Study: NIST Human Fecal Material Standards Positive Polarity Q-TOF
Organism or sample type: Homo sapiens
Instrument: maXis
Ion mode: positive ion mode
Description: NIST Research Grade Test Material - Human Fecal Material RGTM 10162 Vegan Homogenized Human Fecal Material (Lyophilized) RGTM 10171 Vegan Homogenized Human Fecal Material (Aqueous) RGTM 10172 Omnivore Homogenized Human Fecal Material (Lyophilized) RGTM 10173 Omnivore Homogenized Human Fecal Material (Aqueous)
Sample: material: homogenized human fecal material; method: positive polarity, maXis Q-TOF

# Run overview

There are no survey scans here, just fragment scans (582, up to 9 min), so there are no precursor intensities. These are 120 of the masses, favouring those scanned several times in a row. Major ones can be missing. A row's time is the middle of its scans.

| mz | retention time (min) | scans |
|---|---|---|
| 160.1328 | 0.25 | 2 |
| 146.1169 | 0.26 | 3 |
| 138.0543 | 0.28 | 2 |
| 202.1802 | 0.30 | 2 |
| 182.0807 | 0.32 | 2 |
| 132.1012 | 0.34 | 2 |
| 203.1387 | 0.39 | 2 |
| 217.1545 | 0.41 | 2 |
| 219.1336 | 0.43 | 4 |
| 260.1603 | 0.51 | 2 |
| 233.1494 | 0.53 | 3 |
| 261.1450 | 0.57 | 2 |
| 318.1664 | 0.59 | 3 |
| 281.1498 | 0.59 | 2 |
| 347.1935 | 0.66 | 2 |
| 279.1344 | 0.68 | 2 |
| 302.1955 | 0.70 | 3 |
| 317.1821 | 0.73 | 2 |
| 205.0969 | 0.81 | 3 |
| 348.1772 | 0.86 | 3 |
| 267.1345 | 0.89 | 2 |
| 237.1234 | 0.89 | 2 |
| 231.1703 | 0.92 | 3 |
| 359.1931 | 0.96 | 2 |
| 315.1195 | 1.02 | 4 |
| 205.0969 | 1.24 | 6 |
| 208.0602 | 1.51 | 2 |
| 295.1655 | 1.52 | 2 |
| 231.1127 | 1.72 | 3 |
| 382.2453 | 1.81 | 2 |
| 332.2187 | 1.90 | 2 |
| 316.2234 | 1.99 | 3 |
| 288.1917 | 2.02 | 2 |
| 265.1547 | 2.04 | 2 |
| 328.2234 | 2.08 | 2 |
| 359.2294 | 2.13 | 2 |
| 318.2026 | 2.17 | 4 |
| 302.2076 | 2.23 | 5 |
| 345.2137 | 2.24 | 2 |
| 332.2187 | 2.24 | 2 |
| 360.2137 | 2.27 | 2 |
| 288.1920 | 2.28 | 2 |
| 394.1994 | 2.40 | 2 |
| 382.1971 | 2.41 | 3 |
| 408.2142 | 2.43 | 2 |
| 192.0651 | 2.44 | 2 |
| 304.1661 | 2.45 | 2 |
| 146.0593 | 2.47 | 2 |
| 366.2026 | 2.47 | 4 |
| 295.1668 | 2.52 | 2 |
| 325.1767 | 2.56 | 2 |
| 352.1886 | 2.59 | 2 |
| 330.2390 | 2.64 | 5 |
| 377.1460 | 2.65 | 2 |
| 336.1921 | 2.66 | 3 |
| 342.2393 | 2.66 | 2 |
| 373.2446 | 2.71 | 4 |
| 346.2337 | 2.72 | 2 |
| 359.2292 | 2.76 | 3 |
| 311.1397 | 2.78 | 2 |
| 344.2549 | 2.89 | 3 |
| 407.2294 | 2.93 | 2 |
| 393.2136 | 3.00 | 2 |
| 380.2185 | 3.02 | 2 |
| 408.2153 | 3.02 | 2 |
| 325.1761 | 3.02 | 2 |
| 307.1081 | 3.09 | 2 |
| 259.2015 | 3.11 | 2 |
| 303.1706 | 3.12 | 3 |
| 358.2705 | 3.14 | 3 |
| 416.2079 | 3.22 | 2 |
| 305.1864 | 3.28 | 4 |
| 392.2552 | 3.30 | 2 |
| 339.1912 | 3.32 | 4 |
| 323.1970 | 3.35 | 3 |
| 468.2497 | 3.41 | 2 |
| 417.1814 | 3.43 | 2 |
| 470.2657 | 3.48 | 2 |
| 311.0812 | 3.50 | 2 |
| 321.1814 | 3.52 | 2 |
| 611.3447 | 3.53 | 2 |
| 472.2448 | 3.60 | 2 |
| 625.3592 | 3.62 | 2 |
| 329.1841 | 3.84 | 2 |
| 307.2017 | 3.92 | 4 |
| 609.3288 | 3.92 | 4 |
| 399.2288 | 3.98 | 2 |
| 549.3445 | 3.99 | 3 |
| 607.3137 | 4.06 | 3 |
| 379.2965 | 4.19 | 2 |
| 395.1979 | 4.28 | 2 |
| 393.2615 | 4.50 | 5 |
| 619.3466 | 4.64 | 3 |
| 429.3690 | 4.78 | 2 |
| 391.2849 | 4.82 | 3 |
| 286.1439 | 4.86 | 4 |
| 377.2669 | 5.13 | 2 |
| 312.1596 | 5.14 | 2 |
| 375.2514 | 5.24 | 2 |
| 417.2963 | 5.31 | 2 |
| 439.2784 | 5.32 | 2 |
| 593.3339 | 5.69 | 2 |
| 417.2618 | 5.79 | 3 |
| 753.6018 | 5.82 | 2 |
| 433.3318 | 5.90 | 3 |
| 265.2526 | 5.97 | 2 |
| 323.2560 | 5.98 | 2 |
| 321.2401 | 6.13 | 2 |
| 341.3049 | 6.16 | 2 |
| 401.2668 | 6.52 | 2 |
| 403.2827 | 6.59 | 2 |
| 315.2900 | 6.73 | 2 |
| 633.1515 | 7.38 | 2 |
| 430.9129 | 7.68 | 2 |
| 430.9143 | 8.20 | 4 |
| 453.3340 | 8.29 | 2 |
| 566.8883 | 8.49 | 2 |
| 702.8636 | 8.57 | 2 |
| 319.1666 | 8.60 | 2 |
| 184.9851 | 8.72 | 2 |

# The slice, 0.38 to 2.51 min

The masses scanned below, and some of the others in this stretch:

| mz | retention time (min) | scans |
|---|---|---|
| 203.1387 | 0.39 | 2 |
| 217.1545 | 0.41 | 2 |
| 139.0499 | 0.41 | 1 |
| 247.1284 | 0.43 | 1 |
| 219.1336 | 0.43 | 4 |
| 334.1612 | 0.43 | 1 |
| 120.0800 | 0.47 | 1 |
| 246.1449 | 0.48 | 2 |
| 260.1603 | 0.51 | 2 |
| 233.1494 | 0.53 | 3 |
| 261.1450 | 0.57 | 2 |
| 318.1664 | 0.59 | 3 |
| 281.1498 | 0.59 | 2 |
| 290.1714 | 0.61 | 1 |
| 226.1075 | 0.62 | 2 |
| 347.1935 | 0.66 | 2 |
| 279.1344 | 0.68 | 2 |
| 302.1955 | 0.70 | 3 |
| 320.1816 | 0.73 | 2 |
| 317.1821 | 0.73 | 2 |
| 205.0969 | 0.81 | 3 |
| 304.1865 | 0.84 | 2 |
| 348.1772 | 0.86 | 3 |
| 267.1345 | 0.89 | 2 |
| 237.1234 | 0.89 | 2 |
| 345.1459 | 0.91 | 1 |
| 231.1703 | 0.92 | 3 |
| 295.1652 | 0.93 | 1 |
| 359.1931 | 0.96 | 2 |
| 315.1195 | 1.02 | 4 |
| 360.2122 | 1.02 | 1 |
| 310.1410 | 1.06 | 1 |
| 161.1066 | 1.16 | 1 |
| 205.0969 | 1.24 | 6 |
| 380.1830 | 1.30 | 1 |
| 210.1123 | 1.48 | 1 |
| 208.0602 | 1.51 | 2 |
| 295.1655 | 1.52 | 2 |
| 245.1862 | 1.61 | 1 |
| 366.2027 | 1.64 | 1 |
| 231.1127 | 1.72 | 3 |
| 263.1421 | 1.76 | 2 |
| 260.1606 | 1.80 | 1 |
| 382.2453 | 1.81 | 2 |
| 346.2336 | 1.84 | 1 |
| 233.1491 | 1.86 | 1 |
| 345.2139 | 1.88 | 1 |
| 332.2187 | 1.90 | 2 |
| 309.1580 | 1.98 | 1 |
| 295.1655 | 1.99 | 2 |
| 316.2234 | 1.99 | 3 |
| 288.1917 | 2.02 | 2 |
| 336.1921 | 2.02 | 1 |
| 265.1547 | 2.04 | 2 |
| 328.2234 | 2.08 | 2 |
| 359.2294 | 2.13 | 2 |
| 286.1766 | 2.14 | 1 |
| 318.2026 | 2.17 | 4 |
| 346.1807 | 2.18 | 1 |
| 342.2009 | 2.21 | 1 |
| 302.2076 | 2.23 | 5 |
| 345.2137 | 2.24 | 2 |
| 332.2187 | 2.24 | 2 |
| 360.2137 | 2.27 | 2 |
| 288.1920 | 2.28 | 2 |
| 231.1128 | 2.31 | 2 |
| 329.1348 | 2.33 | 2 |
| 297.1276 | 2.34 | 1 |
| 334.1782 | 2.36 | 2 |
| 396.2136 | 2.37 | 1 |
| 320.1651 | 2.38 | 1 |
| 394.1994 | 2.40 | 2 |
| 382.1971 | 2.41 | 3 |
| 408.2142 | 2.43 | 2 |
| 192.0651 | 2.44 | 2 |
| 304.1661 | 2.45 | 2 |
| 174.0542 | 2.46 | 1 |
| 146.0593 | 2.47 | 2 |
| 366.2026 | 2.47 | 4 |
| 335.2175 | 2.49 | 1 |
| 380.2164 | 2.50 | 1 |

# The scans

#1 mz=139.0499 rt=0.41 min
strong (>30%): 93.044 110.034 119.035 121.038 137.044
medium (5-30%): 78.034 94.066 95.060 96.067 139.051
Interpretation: Likely Urocanic acid, O=C(O)C=Cc1cnc[nH]1 (C6H6N2O2, [M+H]+).

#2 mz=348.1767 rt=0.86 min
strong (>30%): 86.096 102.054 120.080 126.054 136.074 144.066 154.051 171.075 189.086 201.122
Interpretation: Likely formula C14H25N3O7 ([M+H]+, ion C14H26N3O7+).
Peaks:
- m/z 201.122 C9H17N2O3+
- m/z 189.086 C7H13N2O4+
- m/z 171.075 C7H11N2O3+
- m/z 144.066 C6H10NO3+
- m/z 136.074 C8H10NO+
- m/z 126.054 C6H8NO2+
- m/z 102.054 C4H8NO2+
- m/z 86.096 C5H12N+
Chance of each structure for C14H25N3O7 [M+H]+:
- 0.12 Ser-Glu-Leu, CC(C)CC(NC(=O)C(CCC(=O)O)NC(=O)C(N)CO)C(=O)O
- 0.10 Ser-Glu-Ile, CCC(C)C(NC(=O)C(CCC(=O)O)NC(=O)C(N)CO)C(=O)O
- 0.78 not listed

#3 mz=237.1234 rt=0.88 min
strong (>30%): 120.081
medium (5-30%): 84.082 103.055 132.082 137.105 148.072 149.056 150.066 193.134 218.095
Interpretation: Likely formula C12H16N2O3 ([M+H]+, ion C12H17N2O3+).
Peaks:
- m/z 193.134 C11H17N2O+
- m/z 150.066 C9H10O2+•
- m/z 103.055 C8H7+
Chance of each structure for C12H16N2O3 [M+H]+:
- 0.10 beta-Ala-Phe, NCCC(=O)NC(Cc1ccccc1)C(=O)O
- 0.05 Ala-phe, CC(N)C(=O)NC(Cc1ccccc1)C(=O)O
- 0.85 not listed

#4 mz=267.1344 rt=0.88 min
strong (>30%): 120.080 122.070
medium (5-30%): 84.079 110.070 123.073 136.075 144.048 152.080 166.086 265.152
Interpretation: Best ion formula, uncertain: C13H19N2O4+.
Peaks:
- m/z 166.086 C9H12NO2+
- m/z 136.075 C8H10NO+
- m/z 84.079 C5H10N+
Chance of each structure for C13H18N2O4 [M+H]+:
- 0.21 H-Thr-Phe-OH, CC(O)C(N)C(=O)NC(Cc1ccccc1)C(=O)O
- 0.79 not listed

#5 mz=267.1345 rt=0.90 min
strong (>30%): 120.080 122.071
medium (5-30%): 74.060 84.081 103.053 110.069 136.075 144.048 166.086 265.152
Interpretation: [M+H]+ of C13H18N2O4; a weak lead is H-Thr-Phe-OH, CC(O)C(N)C(=O)NC(Cc1ccccc1)C(=O)O or something close to it.
Peaks:
- m/z 166.086 C9H12NO2+
- m/z 136.075 C8H10NO+
- m/z 103.053 C8H7+
- m/z 84.081 C5H10N+
- m/z 74.060 C3H8NO+
Chance of each structure for C13H18N2O4 [M+H]+:
- 0.24 H-Thr-Phe-OH, CC(O)C(N)C(=O)NC(Cc1ccccc1)C(=O)O
- 0.76 not listed

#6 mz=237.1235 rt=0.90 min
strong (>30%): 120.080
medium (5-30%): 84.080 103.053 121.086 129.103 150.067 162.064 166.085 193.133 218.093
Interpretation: Likely formula C12H16N2O3 ([M+H]+, ion C12H17N2O3+).
Peaks:
- m/z 193.133 C11H17N2O+
- m/z 166.085 C9H12NO2+
- m/z 121.086 C5H13O3+
- m/z 103.053 C8H7+
- m/z 84.080 C5H10N+
Chance of each structure for C12H16N2O3 [M+H]+:
- 0.36 beta-Ala-Phe, NCCC(=O)NC(Cc1ccccc1)C(=O)O
- 0.08 Ala-phe, CC(N)C(=O)NC(Cc1ccccc1)C(=O)O
- 0.56 not listed

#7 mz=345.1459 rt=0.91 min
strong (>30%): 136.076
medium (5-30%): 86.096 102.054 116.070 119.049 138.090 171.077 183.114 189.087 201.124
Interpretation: [M+H]+ of C18H20N2O5; a weak lead is Tyr-Tyr, NC(Cc1ccc(O)cc1)C(=O)NC(Cc1ccc(O)cc1)C(=O)O or something close to it.
Peaks:
- m/z 189.087 C7H13N2O4+
- m/z 171.077 C7H11N2O3+
- m/z 138.090 C8H12NO+
- m/z 136.076 C8H10NO+
- m/z 119.049 C8H7O+
- m/z 116.070 C5H10NO2+
- m/z 102.054 C4H8NO2+
- m/z 86.096 C5H12N+
Chance of each structure for C18H20N2O5 [M+H]+:
- 0.23 Tyr-Tyr, NC(Cc1ccc(O)cc1)C(=O)NC(Cc1ccc(O)cc1)C(=O)O
- 0.77 not listed

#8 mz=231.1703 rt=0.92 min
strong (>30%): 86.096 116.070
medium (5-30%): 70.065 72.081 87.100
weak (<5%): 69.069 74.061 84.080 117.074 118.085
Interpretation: [M+H]+ of C11H22N2O3; a weak lead is H-Ile-Val-OH, CCC(C)C(N)C(=O)NC(C(=O)O)C(C)C or something close to it. Class: Carboxylic acids and derivatives.
Peaks:
- m/z 116.070 C5H10NO2+
- m/z 86.096 C5H12N+
- m/z 84.080 C5H10N+
- m/z 72.081 C4H10N+
- m/z 70.065 C4H8N+
Chance of each structure for C11H22N2O3 [M+H]+:
- 0.11 H-Ile-Val-OH, CCC(C)C(N)C(=O)NC(C(=O)O)C(C)C
- 0.09 Leucylvaline, CC(C)CC(N)C(=O)NC(C(=O)O)C(C)C
- 0.80 not listed

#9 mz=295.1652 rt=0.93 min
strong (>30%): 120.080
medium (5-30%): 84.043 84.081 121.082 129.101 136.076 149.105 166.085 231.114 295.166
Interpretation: Likely formula C15H22N2O4 ([M+H]+, ion C15H23N2O4+).
Peaks:
- m/z 295.166 C15H23N2O4+ precursor
- m/z 166.085 C9H12NO2+
- m/z 136.076 C8H10NO+
- m/z 129.101 C6H13N2O+
- m/z 84.081 C5H10N+
Chance of each structure for C15H22N2O4 [M+H]+:
- 0.14 2-(6-aminohexanoylamino)-3-(4-hydroxyphenyl)propanoic acid, NCCCCCC(=O)NC(Cc1ccc(O)cc1)C(=O)O
- 0.13 H-Leu-Tyr-OH, CC(C)CC(N)C(=O)NC(Cc1ccc(O)cc1)C(=O)O
- 0.04 Ile-Tyr, CCC(C)C(N)C(=O)NC(Cc1ccc(O)cc1)C(=O)O
- 0.69 not listed

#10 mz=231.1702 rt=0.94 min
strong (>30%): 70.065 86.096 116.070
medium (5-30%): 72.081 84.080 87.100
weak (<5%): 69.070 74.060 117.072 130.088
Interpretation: [M+H]+ of C11H22N2O3; a weak lead is H-Ile-Val-OH, CCC(C)C(N)C(=O)NC(C(=O)O)C(C)C or something close to it.
Peaks:
- m/z 116.070 C5H10NO2+
- m/z 86.096 C5H12N+
- m/z 84.080 C5H10N+
- m/z 72.081 C4H10N+
- m/z 70.065 C4H8N+
Chance of each structure for C11H22N2O3 [M+H]+:
- 0.11 H-Ile-Val-OH, CCC(C)C(N)C(=O)NC(C(=O)O)C(C)C
- 0.09 Leucylvaline, CC(C)CC(N)C(=O)NC(C(=O)O)C(C)C
- 0.80 not listed

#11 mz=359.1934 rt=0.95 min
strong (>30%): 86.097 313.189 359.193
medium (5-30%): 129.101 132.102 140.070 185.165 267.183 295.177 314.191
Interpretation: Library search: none. Formula: undetermined. Precursor loses CH2O2 + H2O to 295.177. Fragments with one fitting formula: 132.102 C6H14NO2+, 86.097 C5H12N+. Commonly read as 86.097 (leucine or isoleucine immonium), though other structures fit.

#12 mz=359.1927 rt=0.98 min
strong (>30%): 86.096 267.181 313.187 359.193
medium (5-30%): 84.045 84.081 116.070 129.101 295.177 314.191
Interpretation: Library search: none. Candidate ion formulas, none certain: C15H27N4O6+ 0.38. Precursor loses CH2O2 to 313.187, CH2O2 + H2O to 295.177. Fragments with one fitting formula: 116.070 C5H10NO2+, 86.096 C5H12N+, 84.081 C5H10N+, 84.045 C4H6NO+. Commonly read as 86.096 (leucine or isoleucine immonium), though other structures fit.

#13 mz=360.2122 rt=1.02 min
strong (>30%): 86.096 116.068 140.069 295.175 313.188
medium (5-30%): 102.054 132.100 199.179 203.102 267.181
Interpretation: Likely formula C16H29N3O6 ([M+H]+, ion C16H30N3O6+).
Peaks:
- m/z 267.181 C15H25NO3+•
- m/z 203.102 C8H15N2O4+
- m/z 199.179 C11H23N2O+
- m/z 140.069 C7H10NO2+
- m/z 132.100 C6H14NO2+
- m/z 102.054 C4H8NO2+
- m/z 86.096 C5H12N+

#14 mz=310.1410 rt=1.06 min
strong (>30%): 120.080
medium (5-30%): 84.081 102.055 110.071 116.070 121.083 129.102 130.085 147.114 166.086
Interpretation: Best ion formula, uncertain: C14H20N3O5+. This scan alone may not settle the call.
Peaks:
- m/z 166.086 C9H12NO2+
- m/z 130.085 C6H12NO2+
- m/z 129.102 C6H13N2O+
- m/z 116.070 C5H10NO2+
- m/z 110.071 C5H8N3+
- m/z 102.055 C4H8NO2+
- m/z 84.081 C5H10N+

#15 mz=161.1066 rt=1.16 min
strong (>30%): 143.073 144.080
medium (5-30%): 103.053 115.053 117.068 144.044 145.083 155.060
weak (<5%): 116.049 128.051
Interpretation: Likely Tryptamine, NCCc1c[nH]c2ccccc12 (C10H12N2, [M+H]+). Class: Indoles and derivatives.
Peaks:
- m/z 144.080 C10H10N+
- m/z 143.073 C10H9N+•
- m/z 115.053 C9H7+
- m/z 103.053 C8H7+
Chance of each structure for C10H12N2 [M+H]+:
- 0.83 Tryptamine, NCCc1c[nH]c2ccccc12
- 0.17 not listed

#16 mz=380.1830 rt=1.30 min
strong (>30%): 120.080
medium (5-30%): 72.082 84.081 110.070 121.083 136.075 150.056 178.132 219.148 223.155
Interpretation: Likely formula C18H25N3O6 ([M+H]+, ion C18H26N3O6+).
Peaks:
- m/z 219.148 C13H19N2O+
- m/z 178.132 C10H16N3+
- m/z 136.075 C8H10NO+
- m/z 110.070 C5H8N3+
- m/z 84.081 C5H10N+
- m/z 72.082 C4H10N+
Chance of each structure for C18H25N3O6 [M+H]+:
- 0.20 Val-Phe-Asp, CC(C)C(N)C(=O)NC(Cc1ccccc1)C(=O)NC(CC(=O)O)C(=O)O
- 0.80 not listed

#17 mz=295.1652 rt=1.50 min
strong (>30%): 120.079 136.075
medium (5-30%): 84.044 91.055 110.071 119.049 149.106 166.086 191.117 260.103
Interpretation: Likely H-Tyr-Leu-OH, CC(C)CC(NC(=O)C(N)Cc1ccc(O)cc1)C(=O)O or a close isomer (C15H22N2O4, [M+H]+).
Peaks:
- m/z 191.117 C11H15N2O+
- m/z 166.086 C9H12NO2+
- m/z 149.106 C9H13N2+
- m/z 136.075 C8H10NO+
- m/z 119.049 C8H7O+
- m/z 84.044 C4H6NO+

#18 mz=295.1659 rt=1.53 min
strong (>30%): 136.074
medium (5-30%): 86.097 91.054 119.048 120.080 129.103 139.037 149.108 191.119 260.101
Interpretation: Likely H-Tyr-Leu-OH, CC(C)CC(NC(=O)C(N)Cc1ccc(O)cc1)C(=O)O or a close isomer (C15H22N2O4, [M+H]+).
Peaks:
- m/z 149.108 C9H13N2+
- m/z 136.074 C8H10NO+
- m/z 119.048 C8H7O+
- m/z 91.054 C7H7+
- m/z 86.097 C5H12N+

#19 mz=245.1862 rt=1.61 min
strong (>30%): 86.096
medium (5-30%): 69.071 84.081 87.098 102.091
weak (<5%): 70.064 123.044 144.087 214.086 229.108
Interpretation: [M+H]+ of C12H24N2O3; a weak lead is Leucylleucine, CC(C)CC(N)C(=O)NC(CC(C)C)C(=O)O or something close to it.
Peaks:
- m/z 102.091 C5H12NO+
- m/z 86.096 C5H12N+
- m/z 84.081 C5H10N+
Chance of each structure for C12H24N2O3 [M+H]+:
- 0.10 Leucylleucine, CC(C)CC(N)C(=O)NC(CC(C)C)C(=O)O
- 0.06 Isoleucylisoleucine, CCC(C)C(N)C(=O)NC(C(=O)O)C(C)CC
- 0.06 H-Leu-Ile-OH, CCC(C)C(NC(=O)C(N)CC(C)C)C(=O)O
- 0.03 H-Ile-Leu-OH, CCC(C)C(N)C(=O)NC(CC(C)C)C(=O)O
- 0.75 not listed

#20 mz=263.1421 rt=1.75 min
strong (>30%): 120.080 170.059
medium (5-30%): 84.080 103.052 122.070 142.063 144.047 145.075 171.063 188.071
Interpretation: Best ion formula, uncertain: C11H23N2O3S+. The call may need more than this one scan.
Peaks:
- m/z 145.075 C9H9N2+
- m/z 144.047 C6H10NOS+
- m/z 142.063 C10H8N+
- m/z 84.080 C5H10N+
Chance of each structure for C11H22N2O3S [M+H]+:
- 0.09 Leu-met, CSCCC(NC(=O)C(N)CC(C)C)C(=O)O
- 0.03 H-Ile-Met-OH, CCC(C)C(N)C(=O)NC(CCSC)C(=O)O
- 0.88 not listed

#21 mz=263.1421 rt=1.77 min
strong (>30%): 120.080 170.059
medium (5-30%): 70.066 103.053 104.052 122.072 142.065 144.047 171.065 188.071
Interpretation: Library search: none. Formula: undetermined.

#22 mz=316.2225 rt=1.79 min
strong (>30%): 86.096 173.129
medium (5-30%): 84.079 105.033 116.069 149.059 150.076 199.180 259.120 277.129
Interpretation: Likely formula C15H29N3O4 ([M+H]+, ion C15H30N3O4+). This scan alone may not settle the call.
Peaks:
- m/z 199.180 C11H23N2O+
- m/z 150.076 C5H12NO4+
- m/z 149.059 C9H9O2+
- m/z 116.069 C5H10NO2+
- m/z 105.033 C7H5O+
- m/z 86.096 C5H12N+

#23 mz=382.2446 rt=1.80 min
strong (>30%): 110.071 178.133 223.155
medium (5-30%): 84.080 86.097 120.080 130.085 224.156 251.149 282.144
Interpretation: Likely formula C18H31N5O4 ([M+H]+, ion C18H32N5O4+).
Peaks:
- m/z 282.144 C13H20N3O4+
- m/z 251.149 C12H19N4O2+
- m/z 223.155 C11H19N4O+
- m/z 178.133 C10H16N3+
- m/z 110.071 C5H8N3+
- m/z 86.097 C5H12N+
- m/z 84.080 C5H10N+
Chance of each structure for C18H31N5O4 [M+H]+:
- 0.16 CC(C)CC(NC(=O)C(CC(C)C)NC(=O)C(N)Cc1cnc[nH]1)C(=O)O
- 0.08 CCC(C)C(NC(=O)C(CC(C)C)NC(=O)C(N)Cc1cnc[nH]1)C(=O)O
- 0.08 CCC(C)C(NC(=O)C(NC(=O)C(N)Cc1cnc[nH]1)C(C)CC)C(=O)O
- 0.06 CCC(C)C(NC(=O)C(N)Cc1cnc[nH]1)C(=O)NC(CC(C)C)C(=O)O
- 0.62 not listed

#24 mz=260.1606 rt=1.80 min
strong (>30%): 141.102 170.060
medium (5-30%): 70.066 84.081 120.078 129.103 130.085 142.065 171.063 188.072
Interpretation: Best ion formula, uncertain: C11H22N3O4+. The call may need more than this one scan. Some main peaks are unassigned, so the spectrum may be mixed.

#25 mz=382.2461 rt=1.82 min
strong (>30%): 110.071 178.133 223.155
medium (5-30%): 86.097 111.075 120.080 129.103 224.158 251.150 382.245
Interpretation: Likely formula C18H31N5O4 ([M+H]+, ion C18H32N5O4+).
Peaks:
- m/z 382.245 C18H32N5O4+ precursor
- m/z 251.150 C12H19N4O2+
- m/z 178.133 C10H16N3+
- m/z 129.103 C6H13N2O+
- m/z 110.071 C5H8N3+
- m/z 86.097 C5H12N+
Chance of each structure for C18H31N5O4 [M+H]+:
- 0.16 CC(C)CC(NC(=O)C(CC(C)C)NC(=O)C(N)Cc1cnc[nH]1)C(=O)O
- 0.08 CCC(C)C(NC(=O)C(CC(C)C)NC(=O)C(N)Cc1cnc[nH]1)C(=O)O
- 0.08 CCC(C)C(NC(=O)C(NC(=O)C(N)Cc1cnc[nH]1)C(C)CC)C(=O)O
- 0.06 CCC(C)C(NC(=O)C(N)Cc1cnc[nH]1)C(=O)NC(CC(C)C)C(=O)O
- 0.62 not listed

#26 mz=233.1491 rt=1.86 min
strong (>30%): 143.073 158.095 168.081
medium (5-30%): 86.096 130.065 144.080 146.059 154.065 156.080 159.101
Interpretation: Best ion formula, uncertain: C10H21N2O4+. Possibly formed in the source.

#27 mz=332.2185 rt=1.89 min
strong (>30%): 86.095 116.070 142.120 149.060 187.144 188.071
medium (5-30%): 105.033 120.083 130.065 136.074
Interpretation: Likely formula C15H29N3O5 ([M+H]+, ion C15H30N3O5+).
Peaks:
- m/z 187.144 C9H19N2O2+
- m/z 149.060 C9H9O2+
- m/z 136.074 C8H10NO+
- m/z 130.065 C9H8N+
- m/z 116.070 C5H10NO2+
- m/z 105.033 C7H5O+
Chance of each structure for C15H29N3O5 [M+H]+:
- 0.10 Thr-Ile-Val, CCC(C)C(NC(=O)C(N)C(C)O)C(=O)NC(C(=O)O)C(C)C
- 0.05 Thr-Leu-Val, CC(C)CC(NC(=O)C(N)C(C)O)C(=O)NC(C(=O)O)C(C)C
- 0.85 not listed

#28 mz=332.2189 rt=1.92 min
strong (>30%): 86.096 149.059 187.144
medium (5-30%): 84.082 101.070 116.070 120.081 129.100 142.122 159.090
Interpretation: Likely formula C15H29N3O5 ([M+H]+, ion C15H30N3O5+).
Peaks:
- m/z 187.144 C9H19N2O2+
- m/z 159.090 C10H11N2+
- m/z 149.059 C9H9O2+
- m/z 142.122 C8H16NO+
- m/z 116.070 C5H10NO2+
- m/z 101.070 C4H9N2O+
- m/z 86.096 C5H12N+
Chance of each structure for C15H29N3O5 [M+H]+:
- 0.10 Thr-Ile-Val, CCC(C)C(NC(=O)C(N)C(C)O)C(=O)NC(C(=O)O)C(C)C
- 0.05 Thr-Leu-Val, CC(C)CC(NC(=O)C(N)C(C)O)C(=O)NC(C(=O)O)C(C)C
- 0.85 not listed

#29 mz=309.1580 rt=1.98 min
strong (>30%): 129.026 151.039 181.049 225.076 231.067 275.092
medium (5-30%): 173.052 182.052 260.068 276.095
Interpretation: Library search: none. Formula: undetermined.

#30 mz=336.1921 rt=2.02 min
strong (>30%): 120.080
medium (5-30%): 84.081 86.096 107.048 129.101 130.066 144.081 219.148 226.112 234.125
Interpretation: Likely formula C17H25N3O4 ([M+H]+, ion C17H26N3O4+). This scan alone may not settle the call.
Peaks:
- m/z 234.125 C14H18O3+•
- m/z 219.148 C13H19N2O+
- m/z 129.101 C6H13N2O+
- m/z 107.048 C7H7O+
- m/z 86.096 C5H12N+
- m/z 84.081 C5H10N+
Chance of each structure for C17H25N3O4 [M+H]+:
- 0.07 Phe-Ala-Val, CC(NC(=O)C(N)Cc1ccccc1)C(=O)NC(C(=O)O)C(C)C
- 0.03 CC(=O)NC(Cc1ccccc1)C(=O)NC(CCCCN)C(=O)O
- 0.90 not listed

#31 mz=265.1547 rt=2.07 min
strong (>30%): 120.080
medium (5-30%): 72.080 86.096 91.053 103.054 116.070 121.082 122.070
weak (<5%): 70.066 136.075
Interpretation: Likely Phenylalanylvaline, CC(C)C(NC(=O)C(N)Cc1ccccc1)C(=O)O or a close isomer (C14H20N2O3, [M+H]+). Class: Carboxylic acids and derivatives.
Peaks:
- m/z 136.075 C8H10NO+
- m/z 116.070 C5H10NO2+
- m/z 103.054 C8H7+
- m/z 91.053 C7H7+
- m/z 86.096 C5H12N+
- m/z 72.080 C4H10N+

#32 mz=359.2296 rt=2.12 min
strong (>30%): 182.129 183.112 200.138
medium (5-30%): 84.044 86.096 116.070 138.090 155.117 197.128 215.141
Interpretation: [M+H]+ of C16H30N4O5; a weak lead is Gln-Val-Leu, CC(C)CC(NC(=O)C(NC(=O)C(N)CCC(N)=O)C(C)C)C(=O)O or something close to it.
Peaks:
- m/z 200.138 C9H18N3O2+
- m/z 197.128 C10H17N2O2+
- m/z 183.112 C9H15N2O2+
- m/z 182.129 C9H16N3O+
- m/z 155.117 C8H15N2O+
- m/z 138.090 C8H12NO+
- m/z 116.070 C5H10NO2+
- m/z 86.096 C5H12N+
- m/z 84.044 C4H6NO+
Chance of each structure for C16H30N4O5 [M+H]+:
- 0.37 Gln-Val-Leu, CC(C)CC(NC(=O)C(NC(=O)C(N)CCC(N)=O)C(C)C)C(=O)O
- 0.11 Gln-Val-Ile, CCC(C)C(NC(=O)C(NC(=O)C(N)CCC(N)=O)C(C)C)C(=O)O
- 0.52 not listed

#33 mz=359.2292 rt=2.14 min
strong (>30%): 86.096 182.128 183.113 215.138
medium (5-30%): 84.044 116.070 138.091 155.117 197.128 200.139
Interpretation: [M+H]+ of C16H30N4O5; a weak lead is Gln-Val-Leu, CC(C)CC(NC(=O)C(NC(=O)C(N)CCC(N)=O)C(C)C)C(=O)O or something close to it.
Peaks:
- m/z 215.138 C10H19N2O3+
- m/z 200.139 C9H18N3O2+
- m/z 197.128 C10H17N2O2+
- m/z 183.113 C9H15N2O2+
- m/z 182.128 C9H16N3O+
- m/z 155.117 C8H15N2O+
- m/z 138.091 C8H12NO+
- m/z 116.070 C5H10NO2+
- m/z 86.096 C5H12N+
- m/z 84.044 C4H6NO+
Chance of each structure for C16H30N4O5 [M+H]+:
- 0.28 Gln-Val-Leu, CC(C)CC(NC(=O)C(NC(=O)C(N)CCC(N)=O)C(C)C)C(=O)O
- 0.08 Gln-Val-Ile, CCC(C)C(NC(=O)C(NC(=O)C(N)CCC(N)=O)C(C)C)C(=O)O
- 0.64 not listed

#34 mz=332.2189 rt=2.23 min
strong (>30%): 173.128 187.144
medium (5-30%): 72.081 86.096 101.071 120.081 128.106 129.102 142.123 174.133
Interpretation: Likely formula C15H29N3O5 ([M+H]+, ion C15H30N3O5+). Class: Carboxylic acids and derivatives.
Peaks:
- m/z 187.144 C9H19N2O2+
- m/z 173.128 C8H17N2O2+
- m/z 129.102 C6H13N2O+
- m/z 128.106 C7H14NO+
- m/z 101.071 C4H9N2O+
- m/z 86.096 C5H12N+
- m/z 72.081 C4H10N+
Chance of each structure for C15H29N3O5 [M+H]+:
- 0.19 Thr-Val-Ile, CCC(C)C(NC(=O)C(NC(=O)C(N)C(C)O)C(C)C)C(=O)O
- 0.17 Thr-Val-Leu, CC(C)CC(NC(=O)C(NC(=O)C(N)C(C)O)C(C)C)C(=O)O
- 0.64 not listed

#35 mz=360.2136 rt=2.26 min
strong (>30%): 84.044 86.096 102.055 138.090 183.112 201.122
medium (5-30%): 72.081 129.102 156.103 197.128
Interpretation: [M+H]+ of C16H29N3O6; a weak lead is Glu-Val-Leu, CC(C)CC(NC(=O)C(NC(=O)C(N)CCC(=O)O)C(C)C)C(=O)O or something close to it.
Peaks:
- m/z 201.122 C9H17N2O3+
- m/z 197.128 C10H17N2O2+
- m/z 183.112 C9H15N2O2+
- m/z 138.090 C8H12NO+
- m/z 129.102 C6H13N2O+
- m/z 102.055 C4H8NO2+
- m/z 86.096 C5H12N+
- m/z 84.044 C4H6NO+
- m/z 72.081 C4H10N+
Chance of each structure for C16H29N3O6 [M+H]+:
- 0.11 Glu-Val-Leu, CC(C)CC(NC(=O)C(NC(=O)C(N)CCC(=O)O)C(C)C)C(=O)O
- 0.09 Glu-Leu-Val, CC(C)CC(NC(=O)C(N)CCC(=O)O)C(=O)NC(C(=O)O)C(C)C
- 0.04 Glu-Val-Ile, CCC(C)C(NC(=O)C(NC(=O)C(N)CCC(=O)O)C(C)C)C(=O)O
- 0.04 Glu-Ile-Val, CCC(C)C(NC(=O)C(N)CCC(=O)O)C(=O)NC(C(=O)O)C(C)C
- 0.72 not listed

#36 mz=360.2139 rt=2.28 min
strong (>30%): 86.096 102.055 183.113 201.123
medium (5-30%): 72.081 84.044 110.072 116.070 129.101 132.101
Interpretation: [M+H]+ of C16H29N3O6; a weak lead is Glu-Val-Leu, CC(C)CC(NC(=O)C(NC(=O)C(N)CCC(=O)O)C(C)C)C(=O)O or something close to it.
Peaks:
- m/z 201.123 C9H17N2O3+
- m/z 183.113 C9H15N2O2+
- m/z 132.101 C6H14NO2+
- m/z 129.101 C6H13N2O+
- m/z 116.070 C5H10NO2+
- m/z 110.072 C5H8N3+
- m/z 102.055 C4H8NO2+
- m/z 86.096 C5H12N+
- m/z 84.044 C4H6NO+
- m/z 72.081 C4H10N+
Chance of each structure for C16H29N3O6 [M+H]+:
- 0.11 Glu-Val-Leu, CC(C)CC(NC(=O)C(NC(=O)C(N)CCC(=O)O)C(C)C)C(=O)O
- 0.09 Glu-Leu-Val, CC(C)CC(NC(=O)C(N)CCC(=O)O)C(=O)NC(C(=O)O)C(C)C
- 0.04 Glu-Val-Ile, CCC(C)C(NC(=O)C(NC(=O)C(N)CCC(=O)O)C(C)C)C(=O)O
- 0.04 Glu-Ile-Val, CCC(C)C(NC(=O)C(N)CCC(=O)O)C(=O)NC(C(=O)O)C(C)C
- 0.72 not listed

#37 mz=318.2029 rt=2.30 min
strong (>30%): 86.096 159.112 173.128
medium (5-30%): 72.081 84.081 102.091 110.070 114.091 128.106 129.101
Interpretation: Likely formula C14H27N3O5 ([M+H]+, ion C14H28N3O5+). Class: Carboxylic acids and derivatives.
Peaks:
- m/z 173.128 C8H17N2O2+
- m/z 159.112 C7H15N2O2+
- m/z 129.101 C6H13N2O+
- m/z 128.106 C7H14NO+
- m/z 114.091 C6H12NO+
- m/z 110.070 C5H8N3+
- m/z 102.091 C5H12NO+
- m/z 86.096 C5H12N+
- m/z 84.081 C5H10N+
- m/z 72.081 C4H10N+
Chance of each structure for C14H27N3O5 [M+H]+:
- 0.20 Ser-Val-Ile, CCC(C)C(NC(=O)C(NC(=O)C(N)CO)C(C)C)C(=O)O
- 0.15 Ser-Val-Leu, CC(C)CC(NC(=O)C(NC(=O)C(N)CO)C(C)C)C(=O)O
- 0.07 Ser-Leu-Val, CC(C)CC(NC(=O)C(N)CO)C(=O)NC(C(=O)O)C(C)C
- 0.58 not listed

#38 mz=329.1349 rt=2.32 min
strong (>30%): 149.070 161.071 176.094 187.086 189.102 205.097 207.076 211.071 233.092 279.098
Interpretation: Likely calcium adduct ion: CaC10H27NO8+.

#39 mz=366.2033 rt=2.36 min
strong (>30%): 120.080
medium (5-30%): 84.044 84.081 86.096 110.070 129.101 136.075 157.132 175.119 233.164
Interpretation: Likely formula C18H27N3O5 ([M+H]+, ion C18H28N3O5+).
Peaks:
- m/z 233.164 C14H21N2O+
- m/z 157.132 C8H17N2O+
- m/z 136.075 C8H10NO+
- m/z 129.101 C6H13N2O+
- m/z 110.070 C5H8N3+
- m/z 86.096 C5H12N+
- m/z 84.081 C5H10N+
- m/z 84.044 C4H6NO+
Chance of each structure for C18H27N3O5 [M+H]+:
- 0.15 Leu-Phe-Ser, CC(C)CC(N)C(=O)NC(Cc1ccccc1)C(=O)NC(CO)C(=O)O
- 0.04 Leu-Ser-Phe, CC(C)CC(N)C(=O)NC(CO)C(=O)NC(Cc1ccccc1)C(=O)O
- 0.81 not listed

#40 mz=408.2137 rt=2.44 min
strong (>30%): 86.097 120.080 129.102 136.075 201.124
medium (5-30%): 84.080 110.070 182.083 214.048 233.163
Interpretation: Likely formula C20H29N3O6 ([M+H]+, ion C20H30N3O6+).
Peaks:
- m/z 233.163 C14H21N2O+
- m/z 214.048 C12H8NO3+
- m/z 201.124 C9H17N2O3+
- m/z 182.083 C12H10N2+•
- m/z 136.075 C8H10NO+
- m/z 129.102 C6H13N2O+
- m/z 110.070 C5H8N3+
- m/z 86.097 C5H12N+
- m/z 84.080 C5H10N+
Chance of each structure for C20H29N3O6 [M+H]+:
- 0.32 Leu-Phe-Glu, CC(C)CC(N)C(=O)NC(Cc1ccccc1)C(=O)NC(CCC(=O)O)C(=O)O
- 0.15 Phe-Leu-Glu, CC(C)CC(NC(=O)C(N)Cc1ccccc1)C(=O)NC(CCC(=O)O)C(=O)O
- 0.07 Phe-Ile-Glu, CCC(C)C(NC(=O)C(N)Cc1ccccc1)C(=O)NC(CCC(=O)O)C(=O)O
- 0.04 Ile-Phe-Glu, CCC(C)C(N)C(=O)NC(Cc1ccccc1)C(=O)NC(CCC(=O)O)C(=O)O
- 0.42 not listed

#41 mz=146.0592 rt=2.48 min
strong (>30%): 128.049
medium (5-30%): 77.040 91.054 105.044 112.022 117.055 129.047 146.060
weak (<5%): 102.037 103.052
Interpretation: Best ion formula, uncertain: C9H8NO+. This scan alone may not settle the call.
Peaks:
- m/z 146.060 C9H8NO+ precursor
- m/z 128.049 C9H6N+
- m/z 91.054 C7H7+

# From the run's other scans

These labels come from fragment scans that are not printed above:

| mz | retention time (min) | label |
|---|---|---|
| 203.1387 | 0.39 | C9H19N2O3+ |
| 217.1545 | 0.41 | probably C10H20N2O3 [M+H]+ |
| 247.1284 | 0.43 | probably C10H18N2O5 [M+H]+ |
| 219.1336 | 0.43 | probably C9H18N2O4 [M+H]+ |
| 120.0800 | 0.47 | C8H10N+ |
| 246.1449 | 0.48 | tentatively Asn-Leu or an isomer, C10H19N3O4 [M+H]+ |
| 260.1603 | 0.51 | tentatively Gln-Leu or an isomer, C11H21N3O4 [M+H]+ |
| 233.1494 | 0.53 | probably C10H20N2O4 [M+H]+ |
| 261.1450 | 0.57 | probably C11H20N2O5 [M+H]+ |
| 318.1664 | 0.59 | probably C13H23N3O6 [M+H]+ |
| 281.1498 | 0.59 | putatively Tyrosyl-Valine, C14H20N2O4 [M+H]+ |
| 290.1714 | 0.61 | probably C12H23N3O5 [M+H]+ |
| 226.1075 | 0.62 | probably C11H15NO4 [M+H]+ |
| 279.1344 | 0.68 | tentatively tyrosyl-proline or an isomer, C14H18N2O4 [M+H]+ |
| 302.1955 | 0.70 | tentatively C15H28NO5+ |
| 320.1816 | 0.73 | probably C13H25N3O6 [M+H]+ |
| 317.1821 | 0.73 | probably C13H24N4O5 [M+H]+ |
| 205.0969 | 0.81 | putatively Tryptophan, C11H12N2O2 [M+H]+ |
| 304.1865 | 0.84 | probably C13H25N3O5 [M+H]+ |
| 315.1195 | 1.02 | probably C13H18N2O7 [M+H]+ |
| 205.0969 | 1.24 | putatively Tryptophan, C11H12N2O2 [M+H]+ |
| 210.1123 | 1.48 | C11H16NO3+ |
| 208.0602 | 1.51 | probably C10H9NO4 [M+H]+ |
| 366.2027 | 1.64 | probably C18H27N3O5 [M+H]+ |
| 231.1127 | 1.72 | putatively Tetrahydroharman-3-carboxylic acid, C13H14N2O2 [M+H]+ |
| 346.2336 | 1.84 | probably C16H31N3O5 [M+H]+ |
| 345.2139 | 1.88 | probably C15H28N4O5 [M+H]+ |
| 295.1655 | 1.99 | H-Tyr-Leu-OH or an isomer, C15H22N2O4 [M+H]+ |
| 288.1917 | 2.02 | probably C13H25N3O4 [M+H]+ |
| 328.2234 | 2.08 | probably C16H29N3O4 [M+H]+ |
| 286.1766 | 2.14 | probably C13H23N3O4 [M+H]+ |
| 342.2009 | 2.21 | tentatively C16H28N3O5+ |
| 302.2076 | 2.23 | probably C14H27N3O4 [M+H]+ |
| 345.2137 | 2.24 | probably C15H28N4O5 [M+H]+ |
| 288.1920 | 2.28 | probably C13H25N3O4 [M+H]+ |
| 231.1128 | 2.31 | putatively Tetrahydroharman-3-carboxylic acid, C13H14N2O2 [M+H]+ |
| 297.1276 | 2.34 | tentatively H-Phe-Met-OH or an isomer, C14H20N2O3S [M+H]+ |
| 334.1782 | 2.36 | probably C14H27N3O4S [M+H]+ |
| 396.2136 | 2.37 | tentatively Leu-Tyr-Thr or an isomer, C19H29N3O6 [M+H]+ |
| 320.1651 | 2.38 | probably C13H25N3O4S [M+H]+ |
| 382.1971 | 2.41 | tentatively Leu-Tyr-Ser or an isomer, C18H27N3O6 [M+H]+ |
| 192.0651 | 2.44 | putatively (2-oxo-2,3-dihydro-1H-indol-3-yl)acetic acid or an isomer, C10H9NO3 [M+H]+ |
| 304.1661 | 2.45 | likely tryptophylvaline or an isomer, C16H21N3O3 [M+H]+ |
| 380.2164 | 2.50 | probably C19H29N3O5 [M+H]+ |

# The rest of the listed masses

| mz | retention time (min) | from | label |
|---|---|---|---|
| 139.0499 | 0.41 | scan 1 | likely Urocanic acid, C6H6N2O2 [M+H]+ |
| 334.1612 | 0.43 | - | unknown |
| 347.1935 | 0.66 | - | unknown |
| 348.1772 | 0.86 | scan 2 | probably C14H25N3O7 [M+H]+ |
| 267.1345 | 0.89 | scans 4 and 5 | tentatively H-Thr-Phe-OH or an isomer, C13H18N2O4 [M+H]+ |
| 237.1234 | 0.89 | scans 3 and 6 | probably C12H16N2O3 [M+H]+ |
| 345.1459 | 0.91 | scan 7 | tentatively Tyr-Tyr or an isomer, C18H20N2O5 [M+H]+ |
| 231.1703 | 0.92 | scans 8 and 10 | tentatively H-Ile-Val-OH or an isomer, C11H22N2O3 [M+H]+ |
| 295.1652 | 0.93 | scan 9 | probably C15H22N2O4 [M+H]+ |
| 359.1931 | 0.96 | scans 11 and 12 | unknown |
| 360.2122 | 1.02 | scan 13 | probably C16H29N3O6 [M+H]+ |
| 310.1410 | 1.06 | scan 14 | tentatively C14H20N3O5+ |
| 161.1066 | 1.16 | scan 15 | likely Tryptamine, C10H12N2 [M+H]+ |
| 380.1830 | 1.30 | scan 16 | probably C18H25N3O6 [M+H]+ |
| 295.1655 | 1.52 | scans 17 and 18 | likely H-Tyr-Leu-OH or an isomer, C15H22N2O4 [M+H]+ |
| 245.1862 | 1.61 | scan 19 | tentatively Leucylleucine or an isomer, C12H24N2O3 [M+H]+ |
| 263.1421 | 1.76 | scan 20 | tentatively C11H23N2O3S+ |
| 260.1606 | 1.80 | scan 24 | tentatively C11H22N3O4+ (the spectrum may be mixed) |
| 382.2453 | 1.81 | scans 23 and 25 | probably C18H31N5O4 [M+H]+ |
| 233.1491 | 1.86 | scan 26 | tentatively C10H21N2O4+ |
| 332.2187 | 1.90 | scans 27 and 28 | probably C15H29N3O5 [M+H]+ |
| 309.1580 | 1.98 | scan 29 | unknown |
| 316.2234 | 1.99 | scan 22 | probably C15H29N3O4 [M+H]+ |
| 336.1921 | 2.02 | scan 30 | probably C17H25N3O4 [M+H]+ |
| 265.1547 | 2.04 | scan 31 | likely Phenylalanylvaline or an isomer, C14H20N2O3 [M+H]+ |
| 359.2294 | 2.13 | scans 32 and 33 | tentatively Gln-Val-Leu or an isomer, C16H30N4O5 [M+H]+ |
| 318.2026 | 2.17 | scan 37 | probably C14H27N3O5 [M+H]+ |
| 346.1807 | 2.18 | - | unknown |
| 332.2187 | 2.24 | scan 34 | probably C15H29N3O5 [M+H]+ |
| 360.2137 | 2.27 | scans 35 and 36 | tentatively Glu-Val-Leu or an isomer, C16H29N3O6 [M+H]+ |
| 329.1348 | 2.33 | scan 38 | probably a calcium adduct ion |
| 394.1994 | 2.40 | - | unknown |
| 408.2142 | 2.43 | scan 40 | probably C20H29N3O6 [M+H]+ |
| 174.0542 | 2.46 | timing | probably [M+H-H2O]+ of the molecule that gives 192.0651 (putatively (2-oxo-2,3-dihydro-1H-indol-3-yl)acetic acid or an isomer) |
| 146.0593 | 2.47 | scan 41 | tentatively C9H8NO+ |
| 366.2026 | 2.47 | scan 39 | probably C18H27N3O5 [M+H]+ |
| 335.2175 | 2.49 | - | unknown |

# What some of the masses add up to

- At 2.44 min, 2 masses probably come from one molecule, putatively (2-oxo-2,3-dihydro-1H-indol-3-yl)acetic acid or an isomer (C10H9NO3): 192.0651 [M+H]+ and 174.0542 [M+H-H2O]+.